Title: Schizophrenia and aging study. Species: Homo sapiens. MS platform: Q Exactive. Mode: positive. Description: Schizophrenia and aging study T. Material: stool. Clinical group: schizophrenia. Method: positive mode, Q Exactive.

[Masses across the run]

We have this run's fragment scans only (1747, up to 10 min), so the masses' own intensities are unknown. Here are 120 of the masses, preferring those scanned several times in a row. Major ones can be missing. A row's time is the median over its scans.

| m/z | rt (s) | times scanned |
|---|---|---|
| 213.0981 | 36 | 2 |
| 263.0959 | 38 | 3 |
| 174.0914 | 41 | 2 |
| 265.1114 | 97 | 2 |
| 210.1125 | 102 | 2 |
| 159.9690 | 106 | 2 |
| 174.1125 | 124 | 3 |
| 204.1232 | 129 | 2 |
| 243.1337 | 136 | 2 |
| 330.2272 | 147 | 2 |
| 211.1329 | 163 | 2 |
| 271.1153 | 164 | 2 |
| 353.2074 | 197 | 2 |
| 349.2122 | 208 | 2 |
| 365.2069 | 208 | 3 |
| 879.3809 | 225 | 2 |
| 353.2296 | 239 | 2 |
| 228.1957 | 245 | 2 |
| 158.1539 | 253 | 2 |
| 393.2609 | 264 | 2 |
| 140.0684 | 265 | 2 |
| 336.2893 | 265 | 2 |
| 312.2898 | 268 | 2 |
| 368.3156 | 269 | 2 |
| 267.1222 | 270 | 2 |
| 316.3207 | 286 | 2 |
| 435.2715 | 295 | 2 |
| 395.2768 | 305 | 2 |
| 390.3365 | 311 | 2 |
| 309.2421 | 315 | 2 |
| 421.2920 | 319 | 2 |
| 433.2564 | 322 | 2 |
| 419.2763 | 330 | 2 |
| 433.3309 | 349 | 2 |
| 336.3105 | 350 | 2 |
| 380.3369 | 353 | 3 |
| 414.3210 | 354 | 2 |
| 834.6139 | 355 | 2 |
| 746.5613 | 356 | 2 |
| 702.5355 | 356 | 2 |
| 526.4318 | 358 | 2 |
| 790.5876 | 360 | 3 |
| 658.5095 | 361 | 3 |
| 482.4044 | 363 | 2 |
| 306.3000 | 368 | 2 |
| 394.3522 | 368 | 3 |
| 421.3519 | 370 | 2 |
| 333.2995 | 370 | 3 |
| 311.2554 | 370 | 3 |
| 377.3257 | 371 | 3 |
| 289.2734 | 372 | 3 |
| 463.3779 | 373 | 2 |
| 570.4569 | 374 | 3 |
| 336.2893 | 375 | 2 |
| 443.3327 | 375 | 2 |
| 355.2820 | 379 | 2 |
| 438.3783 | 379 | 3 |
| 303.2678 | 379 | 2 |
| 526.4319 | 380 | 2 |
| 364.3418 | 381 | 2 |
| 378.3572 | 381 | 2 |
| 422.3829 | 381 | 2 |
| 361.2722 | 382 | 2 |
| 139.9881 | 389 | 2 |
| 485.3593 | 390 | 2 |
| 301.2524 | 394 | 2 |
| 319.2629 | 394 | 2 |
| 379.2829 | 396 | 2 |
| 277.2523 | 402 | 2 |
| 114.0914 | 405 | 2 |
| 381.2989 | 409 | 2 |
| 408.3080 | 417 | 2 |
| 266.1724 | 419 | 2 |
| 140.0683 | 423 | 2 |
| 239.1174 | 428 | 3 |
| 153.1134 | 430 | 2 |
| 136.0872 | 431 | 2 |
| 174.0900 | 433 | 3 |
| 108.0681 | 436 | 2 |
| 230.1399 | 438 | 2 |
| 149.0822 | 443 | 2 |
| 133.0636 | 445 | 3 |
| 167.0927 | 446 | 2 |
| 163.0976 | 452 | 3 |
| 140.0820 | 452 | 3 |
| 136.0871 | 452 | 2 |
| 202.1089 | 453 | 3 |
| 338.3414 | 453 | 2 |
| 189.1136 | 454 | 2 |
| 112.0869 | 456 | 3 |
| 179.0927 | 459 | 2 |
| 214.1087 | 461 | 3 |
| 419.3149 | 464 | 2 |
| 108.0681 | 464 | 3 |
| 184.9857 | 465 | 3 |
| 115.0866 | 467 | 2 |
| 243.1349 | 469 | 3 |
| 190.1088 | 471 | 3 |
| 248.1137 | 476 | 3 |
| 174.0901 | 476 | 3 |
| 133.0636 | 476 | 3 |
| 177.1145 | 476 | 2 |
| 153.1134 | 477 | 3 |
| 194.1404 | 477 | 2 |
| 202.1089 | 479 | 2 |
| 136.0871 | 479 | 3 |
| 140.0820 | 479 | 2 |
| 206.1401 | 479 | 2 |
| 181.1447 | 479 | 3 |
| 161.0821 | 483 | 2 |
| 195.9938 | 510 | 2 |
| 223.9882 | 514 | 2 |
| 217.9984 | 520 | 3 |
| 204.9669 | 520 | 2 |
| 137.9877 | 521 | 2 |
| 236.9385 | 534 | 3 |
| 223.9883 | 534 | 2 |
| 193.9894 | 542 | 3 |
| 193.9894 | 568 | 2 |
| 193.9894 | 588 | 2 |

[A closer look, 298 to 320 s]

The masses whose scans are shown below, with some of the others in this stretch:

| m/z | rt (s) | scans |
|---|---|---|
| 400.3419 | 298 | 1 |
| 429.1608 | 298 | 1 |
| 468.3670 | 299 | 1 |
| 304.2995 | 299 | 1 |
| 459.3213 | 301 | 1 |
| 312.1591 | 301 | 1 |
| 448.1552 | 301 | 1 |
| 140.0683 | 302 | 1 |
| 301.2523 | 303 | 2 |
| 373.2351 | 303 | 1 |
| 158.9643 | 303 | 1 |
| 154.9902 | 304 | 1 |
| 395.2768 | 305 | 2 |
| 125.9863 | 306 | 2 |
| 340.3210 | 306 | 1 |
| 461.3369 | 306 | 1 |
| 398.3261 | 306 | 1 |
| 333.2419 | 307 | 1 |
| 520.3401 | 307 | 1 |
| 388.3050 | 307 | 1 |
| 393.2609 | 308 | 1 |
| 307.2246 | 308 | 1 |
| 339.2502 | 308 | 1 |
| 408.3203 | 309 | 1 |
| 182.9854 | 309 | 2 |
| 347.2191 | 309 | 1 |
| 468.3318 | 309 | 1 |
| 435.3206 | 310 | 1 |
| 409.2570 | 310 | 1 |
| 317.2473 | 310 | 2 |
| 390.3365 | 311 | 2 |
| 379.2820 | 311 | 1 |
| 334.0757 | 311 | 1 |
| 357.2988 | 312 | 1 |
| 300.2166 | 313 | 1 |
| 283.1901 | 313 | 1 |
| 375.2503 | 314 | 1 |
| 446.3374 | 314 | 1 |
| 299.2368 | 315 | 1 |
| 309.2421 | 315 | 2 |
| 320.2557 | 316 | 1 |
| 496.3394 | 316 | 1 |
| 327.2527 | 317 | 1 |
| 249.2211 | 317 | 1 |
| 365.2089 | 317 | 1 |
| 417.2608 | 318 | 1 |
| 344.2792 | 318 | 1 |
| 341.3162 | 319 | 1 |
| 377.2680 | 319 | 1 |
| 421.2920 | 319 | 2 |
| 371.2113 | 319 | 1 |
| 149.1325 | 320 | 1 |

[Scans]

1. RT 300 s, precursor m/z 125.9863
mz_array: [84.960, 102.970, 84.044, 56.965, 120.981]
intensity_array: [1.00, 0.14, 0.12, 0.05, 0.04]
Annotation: Likely calcium adduct ion: CaC3H4NO2+. Estimated probability 0.65.

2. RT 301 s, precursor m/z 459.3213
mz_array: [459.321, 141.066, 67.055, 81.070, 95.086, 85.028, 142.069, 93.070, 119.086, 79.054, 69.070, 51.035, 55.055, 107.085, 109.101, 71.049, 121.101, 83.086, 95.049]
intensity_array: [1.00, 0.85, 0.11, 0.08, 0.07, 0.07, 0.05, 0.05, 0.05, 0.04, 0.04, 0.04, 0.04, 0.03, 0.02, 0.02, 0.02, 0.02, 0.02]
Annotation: Ranked ion formulas (unconfirmed): C27H43N2O4+, score 0.77. If right, neutral C27H42N2O4, [M+H]+. Assuming C27H43N2O4+: assigned product ions: 141.066 C6H9N2O2+, 119.086 C9H11+, 95.086 C7H11+, 93.070 C7H9+, 85.028 C4H5O2+, 81.070 C6H9+, 79.054 C6H7+, 69.070 C5H9+, 67.055 C5H7+, 55.055 C4H7+. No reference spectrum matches.

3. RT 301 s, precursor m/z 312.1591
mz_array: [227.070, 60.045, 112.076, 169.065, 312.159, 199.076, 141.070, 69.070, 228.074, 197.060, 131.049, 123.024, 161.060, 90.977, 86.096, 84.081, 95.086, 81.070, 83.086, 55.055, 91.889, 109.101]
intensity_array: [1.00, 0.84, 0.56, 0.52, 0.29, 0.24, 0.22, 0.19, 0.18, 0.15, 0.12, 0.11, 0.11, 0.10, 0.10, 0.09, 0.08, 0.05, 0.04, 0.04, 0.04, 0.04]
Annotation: [M+H]+ of C19H21NO3; best candidate, uncertain: Piperettine, O=C(C=CC=CC=Cc1ccc2c(c1)OCO2)N1CCCCC1. Estimated probability 0.52. Class: Benzodioxoles.
Assigned peaks: 55.055 C4H7+ | 60.045 C2H6NO+ | 69.070 C5H9+ | 81.070 C6H9+ | 83.086 C6H11+ | 84.081 C5H10N+ | 86.096 C5H12N+ | 95.086 C7H11+ | 112.076 C6H10NO+ | 131.049 C9H7O+ | 141.070 C11H9+ | 161.060 C10H9O2+ | 169.065 C12H9O+ | 197.060 C13H9O2+ | 199.076 C13H11O2+ | 227.070 C14H11O3+ (C5H11N lost) | 312.159 precursor
Structure candidates for C19H21NO3 [M+H]+, most likely first: Piperettine, O=C(C=CC=CC=Cc1ccc2c(c1)OCO2)N1CCCCC1 (0.52) | other (0.48)

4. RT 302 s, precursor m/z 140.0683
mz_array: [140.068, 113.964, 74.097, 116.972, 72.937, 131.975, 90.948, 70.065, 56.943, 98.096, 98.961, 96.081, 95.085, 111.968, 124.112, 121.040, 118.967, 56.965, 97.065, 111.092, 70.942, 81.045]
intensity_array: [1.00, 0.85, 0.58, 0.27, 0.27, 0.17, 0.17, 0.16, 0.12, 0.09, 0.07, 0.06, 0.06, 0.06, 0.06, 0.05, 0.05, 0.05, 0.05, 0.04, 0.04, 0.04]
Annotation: Fragments with one fitting formula: 70.065 C4H8N+. No formula scored well. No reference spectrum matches.

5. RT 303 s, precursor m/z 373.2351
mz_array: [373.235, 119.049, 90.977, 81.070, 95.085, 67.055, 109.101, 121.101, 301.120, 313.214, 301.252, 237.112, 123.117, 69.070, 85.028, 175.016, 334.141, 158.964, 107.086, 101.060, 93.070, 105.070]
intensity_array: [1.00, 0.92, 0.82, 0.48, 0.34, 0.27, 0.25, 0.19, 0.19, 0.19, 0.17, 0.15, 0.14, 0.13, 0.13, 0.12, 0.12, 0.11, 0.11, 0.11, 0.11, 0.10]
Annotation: A weak lead: MG 18:4, C21H34O4, [M+Na]+. Another ion of the same compound would help confirm this. Estimated probability 0.55.
Assigned peaks: 67.055 C5H7+ | 69.070 C5H9+ | 81.070 C6H9+ | 85.028 C4H5O2+ | 93.070 C7H9+ | 95.085 C7H11+ | 101.060 C5H9O2+ | 105.070 C8H9+ | 107.086 C8H11+ | 109.101 C8H13+ | 119.049 C8H7O+ | 121.101 C9H13+ | 123.117 C9H15+ | 237.112 C13H17O4+ | 313.214 C19H30NaO2+ (C2H4O2 lost) | 373.235 precursor

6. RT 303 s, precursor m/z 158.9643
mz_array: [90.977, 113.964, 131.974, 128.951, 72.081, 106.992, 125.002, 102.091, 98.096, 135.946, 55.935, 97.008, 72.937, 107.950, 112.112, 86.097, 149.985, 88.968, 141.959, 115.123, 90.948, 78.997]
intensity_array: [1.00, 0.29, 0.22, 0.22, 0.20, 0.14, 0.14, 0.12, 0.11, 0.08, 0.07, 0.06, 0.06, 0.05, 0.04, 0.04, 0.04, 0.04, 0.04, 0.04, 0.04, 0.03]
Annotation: Likely salt cluster ion. This scan alone may not settle the call. Estimated probability 0.78.

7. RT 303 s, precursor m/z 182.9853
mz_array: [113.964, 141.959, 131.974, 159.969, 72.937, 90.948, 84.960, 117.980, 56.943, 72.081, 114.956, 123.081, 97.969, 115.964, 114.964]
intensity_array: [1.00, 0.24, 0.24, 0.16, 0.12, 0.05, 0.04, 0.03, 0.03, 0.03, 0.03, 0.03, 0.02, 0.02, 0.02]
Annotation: Likely inorganic or metal-containing ion. Estimated probability 0.80.

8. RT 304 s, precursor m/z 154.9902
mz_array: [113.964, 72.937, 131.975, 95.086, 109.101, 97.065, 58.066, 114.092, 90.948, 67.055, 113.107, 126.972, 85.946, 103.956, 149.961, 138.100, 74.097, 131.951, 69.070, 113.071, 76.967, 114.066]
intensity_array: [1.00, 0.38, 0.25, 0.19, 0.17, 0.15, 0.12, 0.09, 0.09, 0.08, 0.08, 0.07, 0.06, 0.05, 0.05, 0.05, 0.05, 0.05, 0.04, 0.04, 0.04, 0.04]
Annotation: Likely iron adduct ion: FeC4H7N2O+. Estimated probability 0.96.

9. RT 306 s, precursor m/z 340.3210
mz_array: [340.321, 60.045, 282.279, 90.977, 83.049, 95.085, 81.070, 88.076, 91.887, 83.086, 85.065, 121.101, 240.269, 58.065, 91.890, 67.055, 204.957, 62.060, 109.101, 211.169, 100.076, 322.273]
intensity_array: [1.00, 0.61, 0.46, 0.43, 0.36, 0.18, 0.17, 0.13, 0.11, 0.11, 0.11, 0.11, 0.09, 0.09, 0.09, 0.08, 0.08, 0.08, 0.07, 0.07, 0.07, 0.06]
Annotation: Best ion formula, uncertain: C21H42NO2+. Estimated probability 0.61.
Assigned peaks: 58.065 C3H8N+ | 60.045 C2H6NO+ | 62.060 C2H8NO+ | 67.055 C5H7+ | 81.070 C6H9+ | 83.049 C5H7O+ | 83.086 C6H11+ | 85.065 C5H9O+ | 88.076 C4H10NO+ | 95.085 C7H11+ | 100.076 C5H10NO+ | 109.101 C8H13+ | 121.101 C9H13+ | 211.169 C13H23O2+ | 240.269 C16H34N+ | 282.279 C18H36NO+ (C3H6O lost) | 340.321 precursor

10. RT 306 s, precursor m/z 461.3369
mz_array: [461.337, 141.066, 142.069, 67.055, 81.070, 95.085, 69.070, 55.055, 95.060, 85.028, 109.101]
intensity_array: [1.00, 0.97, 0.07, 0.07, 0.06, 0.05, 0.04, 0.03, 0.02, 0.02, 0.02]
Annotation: Best ion formula, uncertain: C27H45N2O4+. Estimated probability 0.51.
Assigned peaks: 67.055 C5H7+ | 81.070 C6H9+ | 95.085 C7H11+ | 141.066 C6H9N2O2+ | 461.337 precursor

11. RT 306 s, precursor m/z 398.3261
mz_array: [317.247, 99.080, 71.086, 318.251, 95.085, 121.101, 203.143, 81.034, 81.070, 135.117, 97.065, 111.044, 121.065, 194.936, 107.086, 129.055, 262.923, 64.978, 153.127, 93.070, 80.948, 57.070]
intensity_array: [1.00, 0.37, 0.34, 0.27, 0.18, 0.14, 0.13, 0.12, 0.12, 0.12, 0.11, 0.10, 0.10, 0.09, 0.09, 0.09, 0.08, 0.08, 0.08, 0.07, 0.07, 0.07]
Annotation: Likely formula C23H40O4 ([M+NH4]+, ion C23H44NO4+). Estimated probability 0.83.
Assigned peaks: 57.070 C4H9+ | 71.086 C5H11+ | 81.034 C5H5O+ | 81.070 C6H9+ | 93.070 C7H9+ | 95.085 C7H11+ | 97.065 C6H9O+ | 99.080 C6H11O+ | 107.086 C8H11+ | 111.044 C6H7O2+ | 121.065 C8H9O+ | 121.101 C9H13+ | 129.055 C6H9O3+ | 135.117 C10H15+ | 153.127 C10H17O+ | 203.143 C14H19O+ | 317.247 C21H33O2+

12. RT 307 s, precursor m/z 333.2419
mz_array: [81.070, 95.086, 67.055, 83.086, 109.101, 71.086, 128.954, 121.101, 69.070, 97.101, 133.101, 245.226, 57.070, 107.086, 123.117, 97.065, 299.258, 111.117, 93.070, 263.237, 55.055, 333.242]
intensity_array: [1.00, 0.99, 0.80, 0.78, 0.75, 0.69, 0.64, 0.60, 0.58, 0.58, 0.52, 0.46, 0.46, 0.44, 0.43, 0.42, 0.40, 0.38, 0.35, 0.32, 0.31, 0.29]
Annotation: Composition C21H33O3+; not identified further. Estimated probability 0.97.
Assigned peaks: 55.055 C4H7+ | 57.070 C4H9+ | 67.055 C5H7+ | 69.070 C5H9+ | 71.086 C5H11+ | 81.070 C6H9+ | 83.086 C6H11+ | 93.070 C7H9+ | 95.086 C7H11+ | 97.065 C6H9O+ | 97.101 C7H13+ | 107.086 C8H11+ | 109.101 C8H13+ | 111.117 C8H15+ | 121.101 C9H13+ | 123.117 C9H15+ | 133.101 C10H13+ | 245.226 C18H29+ (C3H4O3 lost) | 263.237 C18H31O+ (C3H2O2 lost) | 333.242 precursor

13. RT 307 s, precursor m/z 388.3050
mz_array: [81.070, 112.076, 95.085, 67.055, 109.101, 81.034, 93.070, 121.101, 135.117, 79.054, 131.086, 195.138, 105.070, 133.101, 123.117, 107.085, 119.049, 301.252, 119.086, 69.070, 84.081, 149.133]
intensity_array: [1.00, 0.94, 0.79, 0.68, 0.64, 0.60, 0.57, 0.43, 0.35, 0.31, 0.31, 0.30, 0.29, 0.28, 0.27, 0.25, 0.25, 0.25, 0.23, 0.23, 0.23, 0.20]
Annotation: Composition C21H42NO5+; not identified further. Estimated probability 0.99.
Assigned peaks: 67.055 C5H7+ | 69.070 C5H9+ | 79.054 C6H7+ | 81.034 C5H5O+ | 81.070 C6H9+ | 93.070 C7H9+ | 95.085 C7H11+ | 105.070 C8H9+ | 107.085 C8H11+ | 109.101 C8H13+ | 119.049 C8H7O+ | 119.086 C9H11+ | 121.101 C9H13+ | 123.117 C9H15+ | 131.086 C10H11+ | 133.101 C10H13+ | 135.117 C10H15+ | 149.133 C11H17+ | 195.138 C12H19O2+

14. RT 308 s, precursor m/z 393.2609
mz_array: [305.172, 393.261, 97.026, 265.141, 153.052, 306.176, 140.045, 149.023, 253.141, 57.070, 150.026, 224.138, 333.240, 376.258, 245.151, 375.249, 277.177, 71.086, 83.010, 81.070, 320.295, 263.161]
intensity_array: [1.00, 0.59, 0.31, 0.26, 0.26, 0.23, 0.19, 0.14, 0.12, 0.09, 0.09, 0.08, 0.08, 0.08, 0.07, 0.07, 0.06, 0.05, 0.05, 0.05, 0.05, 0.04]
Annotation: Likely formula C21H38O5 ([M+Na]+, ion C21H38NaO5+). Another ion of the same compound would help confirm this. Estimated probability 0.91.
Assigned peaks: 57.070 C4H9+ | 71.086 C5H11+ | 81.070 C6H9+ | 83.010 C2H4NaO2+ | 97.026 C3H6NaO2+ | 153.052 C6H10NaO3+ | 245.151 C14H22NaO2+ | 253.141 C12H22NaO4+ | 263.161 C14H24NaO3+ | 265.141 C13H22NaO4+ | 277.177 C15H26NaO3+ | 305.172 C16H26NaO4+ (C5H12O lost) | 333.240 C19H34NaO3+ (C2H4O2 lost) | 393.261 precursor

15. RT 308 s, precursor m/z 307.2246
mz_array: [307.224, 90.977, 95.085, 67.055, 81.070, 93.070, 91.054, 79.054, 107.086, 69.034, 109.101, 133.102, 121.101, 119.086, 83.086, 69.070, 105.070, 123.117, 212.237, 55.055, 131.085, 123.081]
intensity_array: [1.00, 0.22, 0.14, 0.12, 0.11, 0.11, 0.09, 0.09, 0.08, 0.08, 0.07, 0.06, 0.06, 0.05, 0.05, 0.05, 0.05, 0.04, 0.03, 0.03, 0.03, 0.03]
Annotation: Best ion formula, uncertain: C17H32NaO3+. May be an in-source fragment. Estimated probability 0.63.
Assigned peaks: 55.055 C4H7+ | 67.055 C5H7+ | 69.034 C4H5O+ | 69.070 C5H9+ | 79.054 C6H7+ | 81.070 C6H9+ | 83.086 C6H11+ | 91.054 C7H7+ | 93.070 C7H9+ | 95.085 C7H11+ | 105.070 C8H9+ | 107.086 C8H11+ | 109.101 C8H13+ | 119.086 C9H11+ | 121.101 C9H13+ | 123.081 C8H11O+ | 123.117 C9H15+ | 131.085 C10H11+ | 133.102 C10H13+ | 307.224 precursor

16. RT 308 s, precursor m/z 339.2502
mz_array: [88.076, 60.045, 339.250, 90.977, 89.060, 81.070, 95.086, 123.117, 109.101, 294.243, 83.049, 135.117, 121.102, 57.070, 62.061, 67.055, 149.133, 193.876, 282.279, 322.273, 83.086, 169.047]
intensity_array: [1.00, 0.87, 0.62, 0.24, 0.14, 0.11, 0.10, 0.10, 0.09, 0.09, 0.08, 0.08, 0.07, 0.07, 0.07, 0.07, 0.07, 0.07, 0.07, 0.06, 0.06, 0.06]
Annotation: Best ion formula, uncertain: C18H36NaO4+. This scan alone may not settle the call. Much of the strong signal is not assigned to this ion.

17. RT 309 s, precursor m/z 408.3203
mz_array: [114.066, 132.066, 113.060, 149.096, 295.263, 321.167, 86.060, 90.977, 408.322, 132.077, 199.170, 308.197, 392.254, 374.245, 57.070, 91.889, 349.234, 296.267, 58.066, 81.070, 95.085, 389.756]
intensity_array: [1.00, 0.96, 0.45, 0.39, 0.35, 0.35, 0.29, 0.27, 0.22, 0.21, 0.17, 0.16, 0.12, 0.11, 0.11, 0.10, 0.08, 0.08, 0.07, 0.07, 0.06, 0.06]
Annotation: Fragments with one fitting formula: 149.096 C10H13O+, 132.066 C5H10NO3+, 114.066 C4H8N3O+, 113.060 C6H9O2+, 95.085 C7H11+, 86.060 C4H8NO+, 81.070 C6H9+, 58.066 C3H8N+. No formula scored well. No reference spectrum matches.

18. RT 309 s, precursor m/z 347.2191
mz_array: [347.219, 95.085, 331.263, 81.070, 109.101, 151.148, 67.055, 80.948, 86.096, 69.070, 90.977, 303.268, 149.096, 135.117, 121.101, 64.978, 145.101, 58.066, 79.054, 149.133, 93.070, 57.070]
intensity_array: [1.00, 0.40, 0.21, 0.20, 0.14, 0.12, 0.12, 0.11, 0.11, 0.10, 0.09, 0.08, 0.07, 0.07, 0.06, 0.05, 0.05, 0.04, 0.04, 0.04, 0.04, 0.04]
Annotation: Fragments with one fitting formula: 151.148 C11H19+, 149.133 C11H17+, 149.096 C10H13O+, 145.101 C11H13+, 135.117 C10H15+, 121.101 C9H13+, 109.101 C8H13+, 95.085 C7H11+, 93.070 C7H9+, 86.096 C5H12N+, 81.070 C6H9+, 79.054 C6H7+, 69.070 C5H9+, 67.055 C5H7+, 58.066 C3H8N+, 57.070 C4H9+. No formula scored well. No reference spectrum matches.

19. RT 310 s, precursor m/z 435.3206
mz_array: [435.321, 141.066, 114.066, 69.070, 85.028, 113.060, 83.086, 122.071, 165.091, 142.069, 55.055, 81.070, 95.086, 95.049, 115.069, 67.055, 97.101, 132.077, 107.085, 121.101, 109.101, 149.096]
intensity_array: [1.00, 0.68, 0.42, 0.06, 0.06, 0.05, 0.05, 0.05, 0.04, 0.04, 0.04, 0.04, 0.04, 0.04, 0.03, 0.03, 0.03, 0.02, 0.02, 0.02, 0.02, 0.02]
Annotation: Fragments with one fitting formula: 165.091 C10H13O2+, 141.066 C6H9N2O2+, 122.071 C6H8N3+, 114.066 C4H8N3O+, 113.060 C6H9O2+, 95.086 C7H11+, 95.049 C6H7O+, 85.028 C4H5O2+, 83.086 C6H11+, 81.070 C6H9+, 69.070 C5H9+, 55.055 C4H7+. No formula scored well. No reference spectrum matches.

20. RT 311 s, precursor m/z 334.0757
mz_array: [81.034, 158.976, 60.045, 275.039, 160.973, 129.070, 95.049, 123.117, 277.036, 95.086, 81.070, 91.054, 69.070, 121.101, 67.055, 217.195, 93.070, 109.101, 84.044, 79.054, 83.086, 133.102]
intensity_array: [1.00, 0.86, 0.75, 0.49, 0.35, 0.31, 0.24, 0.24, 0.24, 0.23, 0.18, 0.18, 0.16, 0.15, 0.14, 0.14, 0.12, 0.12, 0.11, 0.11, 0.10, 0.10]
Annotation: Likely formula C18H17Cl2NO ([M+H]+, ion C18H18Cl2NO+). Estimated probability 0.75.
Assigned peaks: 60.045 C2H6NO+ | 67.055 C5H7+ | 69.070 C5H9+ | 79.054 C6H7+ | 81.034 C5H5O+ | 81.070 C6H9+ | 83.086 C6H11+ | 84.044 C4H6NO+ | 91.054 C7H7+ | 93.070 C7H9+ | 95.049 C6H7O+ | 95.086 C7H11+ | 109.101 C8H13+ | 121.101 C9H13+ | 123.117 C9H15+ | 129.070 C10H9+ | 133.102 C10H13+ | 158.976 C7H5Cl2+ | 275.039 C16H13Cl2+ (C2H5NO lost)
Structure candidates for C18H17Cl2NO [M+H]+, most likely first: CC(=O)NC1CCC(c2ccc(Cl)c(Cl)c2)c2ccccc21 (0.38) | CC(=O)NC1CCC(c2cccc(Cl)c2Cl)c2ccccc21 (0.10) | CN(C=O)C1CCC(c2ccc(Cl)c(Cl)c2)c2ccccc21 (0.06) | other (0.46)

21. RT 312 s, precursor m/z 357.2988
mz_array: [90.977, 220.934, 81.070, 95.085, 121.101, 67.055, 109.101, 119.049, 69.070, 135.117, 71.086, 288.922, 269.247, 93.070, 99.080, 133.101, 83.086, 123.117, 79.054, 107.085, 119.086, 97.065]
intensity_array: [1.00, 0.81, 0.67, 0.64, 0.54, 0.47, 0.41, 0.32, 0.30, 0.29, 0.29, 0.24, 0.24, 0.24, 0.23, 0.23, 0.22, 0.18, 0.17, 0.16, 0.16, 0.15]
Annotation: Best ion formula, uncertain: C21H41O4+. Estimated probability 0.56.
Assigned peaks: 67.055 C5H7+ | 69.070 C5H9+ | 71.086 C5H11+ | 79.054 C6H7+ | 81.070 C6H9+ | 83.086 C6H11+ | 93.070 C7H9+ | 95.085 C7H11+ | 97.065 C6H9O+ | 99.080 C6H11O+ | 107.085 C8H11+ | 109.101 C8H13+ | 119.049 C8H7O+ | 119.086 C9H11+ | 121.101 C9H13+ | 123.117 C9H15+ | 133.101 C10H13+ | 135.117 C10H15+ | 269.247 C17H33O2+ (C4H8O2 lost)

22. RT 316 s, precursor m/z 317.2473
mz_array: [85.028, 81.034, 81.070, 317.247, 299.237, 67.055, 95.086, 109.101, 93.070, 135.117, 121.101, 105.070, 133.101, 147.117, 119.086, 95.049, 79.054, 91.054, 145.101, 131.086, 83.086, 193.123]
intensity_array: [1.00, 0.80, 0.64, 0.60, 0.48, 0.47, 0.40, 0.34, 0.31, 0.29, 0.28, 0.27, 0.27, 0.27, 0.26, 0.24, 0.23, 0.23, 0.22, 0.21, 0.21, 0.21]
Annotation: Composition C21H33O2+; not identified further. Estimated probability 0.99.
Assigned peaks: 67.055 C5H7+ | 79.054 C6H7+ | 81.034 C5H5O+ | 81.070 C6H9+ | 83.086 C6H11+ | 85.028 C4H5O2+ | 91.054 C7H7+ | 93.070 C7H9+ | 95.049 C6H7O+ | 95.086 C7H11+ | 105.070 C8H9+ | 109.101 C8H13+ | 119.086 C9H11+ | 121.101 C9H13+ | 131.086 C10H11+ | 133.101 C10H13+ | 135.117 C10H15+ | 145.101 C11H13+ | 147.117 C11H15+ | 193.123 C12H17O2+ | 299.237 C21H31O+ (H2O lost) | 317.247 precursor
Structure candidates for C21H32O2 [M+H]+, most likely first: CCCCCC(=O)C=CC=CCCCCCCCc1ccco1 (in silico) (0.11) | other (0.89)

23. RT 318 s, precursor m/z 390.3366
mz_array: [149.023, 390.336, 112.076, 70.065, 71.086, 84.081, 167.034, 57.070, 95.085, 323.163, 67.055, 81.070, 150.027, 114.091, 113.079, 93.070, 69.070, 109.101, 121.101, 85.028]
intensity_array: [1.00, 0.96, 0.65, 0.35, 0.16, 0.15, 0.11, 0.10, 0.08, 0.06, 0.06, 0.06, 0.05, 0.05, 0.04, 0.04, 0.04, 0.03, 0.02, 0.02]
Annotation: Fragments with one fitting formula: 112.076 C6H10NO+, 95.085 C7H11+, 84.081 C5H10N+, 81.070 C6H9+, 71.086 C5H11+, 70.065 C4H8N+, 67.055 C5H7+, 57.070 C4H9+. No formula scored well. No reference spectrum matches.

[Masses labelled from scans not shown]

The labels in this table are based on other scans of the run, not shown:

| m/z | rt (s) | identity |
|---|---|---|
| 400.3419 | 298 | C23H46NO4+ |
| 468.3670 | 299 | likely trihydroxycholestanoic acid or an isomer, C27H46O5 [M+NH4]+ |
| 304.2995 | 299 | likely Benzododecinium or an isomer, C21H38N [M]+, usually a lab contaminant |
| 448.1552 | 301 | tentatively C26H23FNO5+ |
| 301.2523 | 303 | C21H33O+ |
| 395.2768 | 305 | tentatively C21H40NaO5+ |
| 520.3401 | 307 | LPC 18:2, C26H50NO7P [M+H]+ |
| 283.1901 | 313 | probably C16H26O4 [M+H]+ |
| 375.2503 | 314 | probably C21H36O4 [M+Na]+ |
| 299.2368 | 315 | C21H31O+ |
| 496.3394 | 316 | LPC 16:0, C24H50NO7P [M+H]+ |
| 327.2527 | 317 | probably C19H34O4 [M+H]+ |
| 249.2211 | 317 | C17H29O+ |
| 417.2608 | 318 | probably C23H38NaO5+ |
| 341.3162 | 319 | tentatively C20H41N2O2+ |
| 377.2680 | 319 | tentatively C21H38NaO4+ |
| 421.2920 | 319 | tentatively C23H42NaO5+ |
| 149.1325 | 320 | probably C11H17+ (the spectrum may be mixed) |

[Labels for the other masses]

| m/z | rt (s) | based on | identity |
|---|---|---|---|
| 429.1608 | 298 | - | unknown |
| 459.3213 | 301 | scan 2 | unknown |
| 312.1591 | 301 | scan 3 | tentatively Piperettine, C19H21NO3 [M+H]+ |
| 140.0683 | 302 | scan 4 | unknown |
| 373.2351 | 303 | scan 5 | tentatively MG 18:4, C21H34O4 [M+Na]+ |
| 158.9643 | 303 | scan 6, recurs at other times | probably a salt cluster ion (perhaps background, or a peak's tail) |
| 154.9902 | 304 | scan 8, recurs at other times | probably an iron adduct ion (perhaps background, or a peak's tail) |
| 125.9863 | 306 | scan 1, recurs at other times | probably a calcium adduct ion (perhaps background, or a peak's tail) |
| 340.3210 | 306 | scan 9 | tentatively C21H42NO2+ |
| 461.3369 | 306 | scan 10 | tentatively C27H45N2O4+ |
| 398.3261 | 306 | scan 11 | probably C23H40O4 [M+NH4]+ |
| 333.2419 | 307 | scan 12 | C21H33O3+ |
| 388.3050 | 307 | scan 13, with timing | probably [M+NH4]+ of the molecule that gives 393.2609 (C21H38O5) |
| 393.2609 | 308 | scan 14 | probably C21H38O5 [M+Na]+ |
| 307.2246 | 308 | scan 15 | tentatively C17H32NaO3+ |
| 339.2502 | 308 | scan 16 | tentatively C18H36NaO4+ (the spectrum may be mixed) |
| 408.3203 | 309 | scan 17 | unknown |
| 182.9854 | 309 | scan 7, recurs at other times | probably an inorganic or metal-containing ion (perhaps background, or a peak's tail) |
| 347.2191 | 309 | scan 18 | unknown |
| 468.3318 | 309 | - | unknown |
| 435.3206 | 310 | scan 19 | unknown |
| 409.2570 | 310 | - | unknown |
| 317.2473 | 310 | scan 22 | C21H33O2+ |
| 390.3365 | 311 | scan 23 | unknown |
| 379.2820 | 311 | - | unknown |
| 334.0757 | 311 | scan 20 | probably C18H17Cl2NO [M+H]+ |
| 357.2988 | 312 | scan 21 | tentatively C21H41O4+ |
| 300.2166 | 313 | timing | probably [M+NH4]+ of the molecule that gives 283.1901 (C16H26O4) |
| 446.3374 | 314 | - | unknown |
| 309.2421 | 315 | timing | probably [M+H-H2O]+ of the molecule that gives 327.2527 (C19H34O4) |
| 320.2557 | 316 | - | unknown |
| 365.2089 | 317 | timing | probably [M+K]+ of the molecule that gives 327.2527 (C19H34O4) |
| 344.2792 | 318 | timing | probably [M+NH4]+ of the molecule that gives 327.2527 (C19H34O4) |
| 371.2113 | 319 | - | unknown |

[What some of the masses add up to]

- At 308 s, 2 masses probably come from one molecule, C21H38O5: 393.2609 [M+Na]+ and 388.3050 [M+NH4]+.
- At 313 s, 2 masses probably come from one molecule, C16H26O4: 283.1901 [M+H]+ and 300.2166 [M+NH4]+.
- At 317 s, 4 masses probably come from one molecule, C19H34O4: 327.2527 [M+H]+, 344.2792 [M+NH4]+, 365.2089 [M+K]+ and 309.2421 [M+H-H2O]+.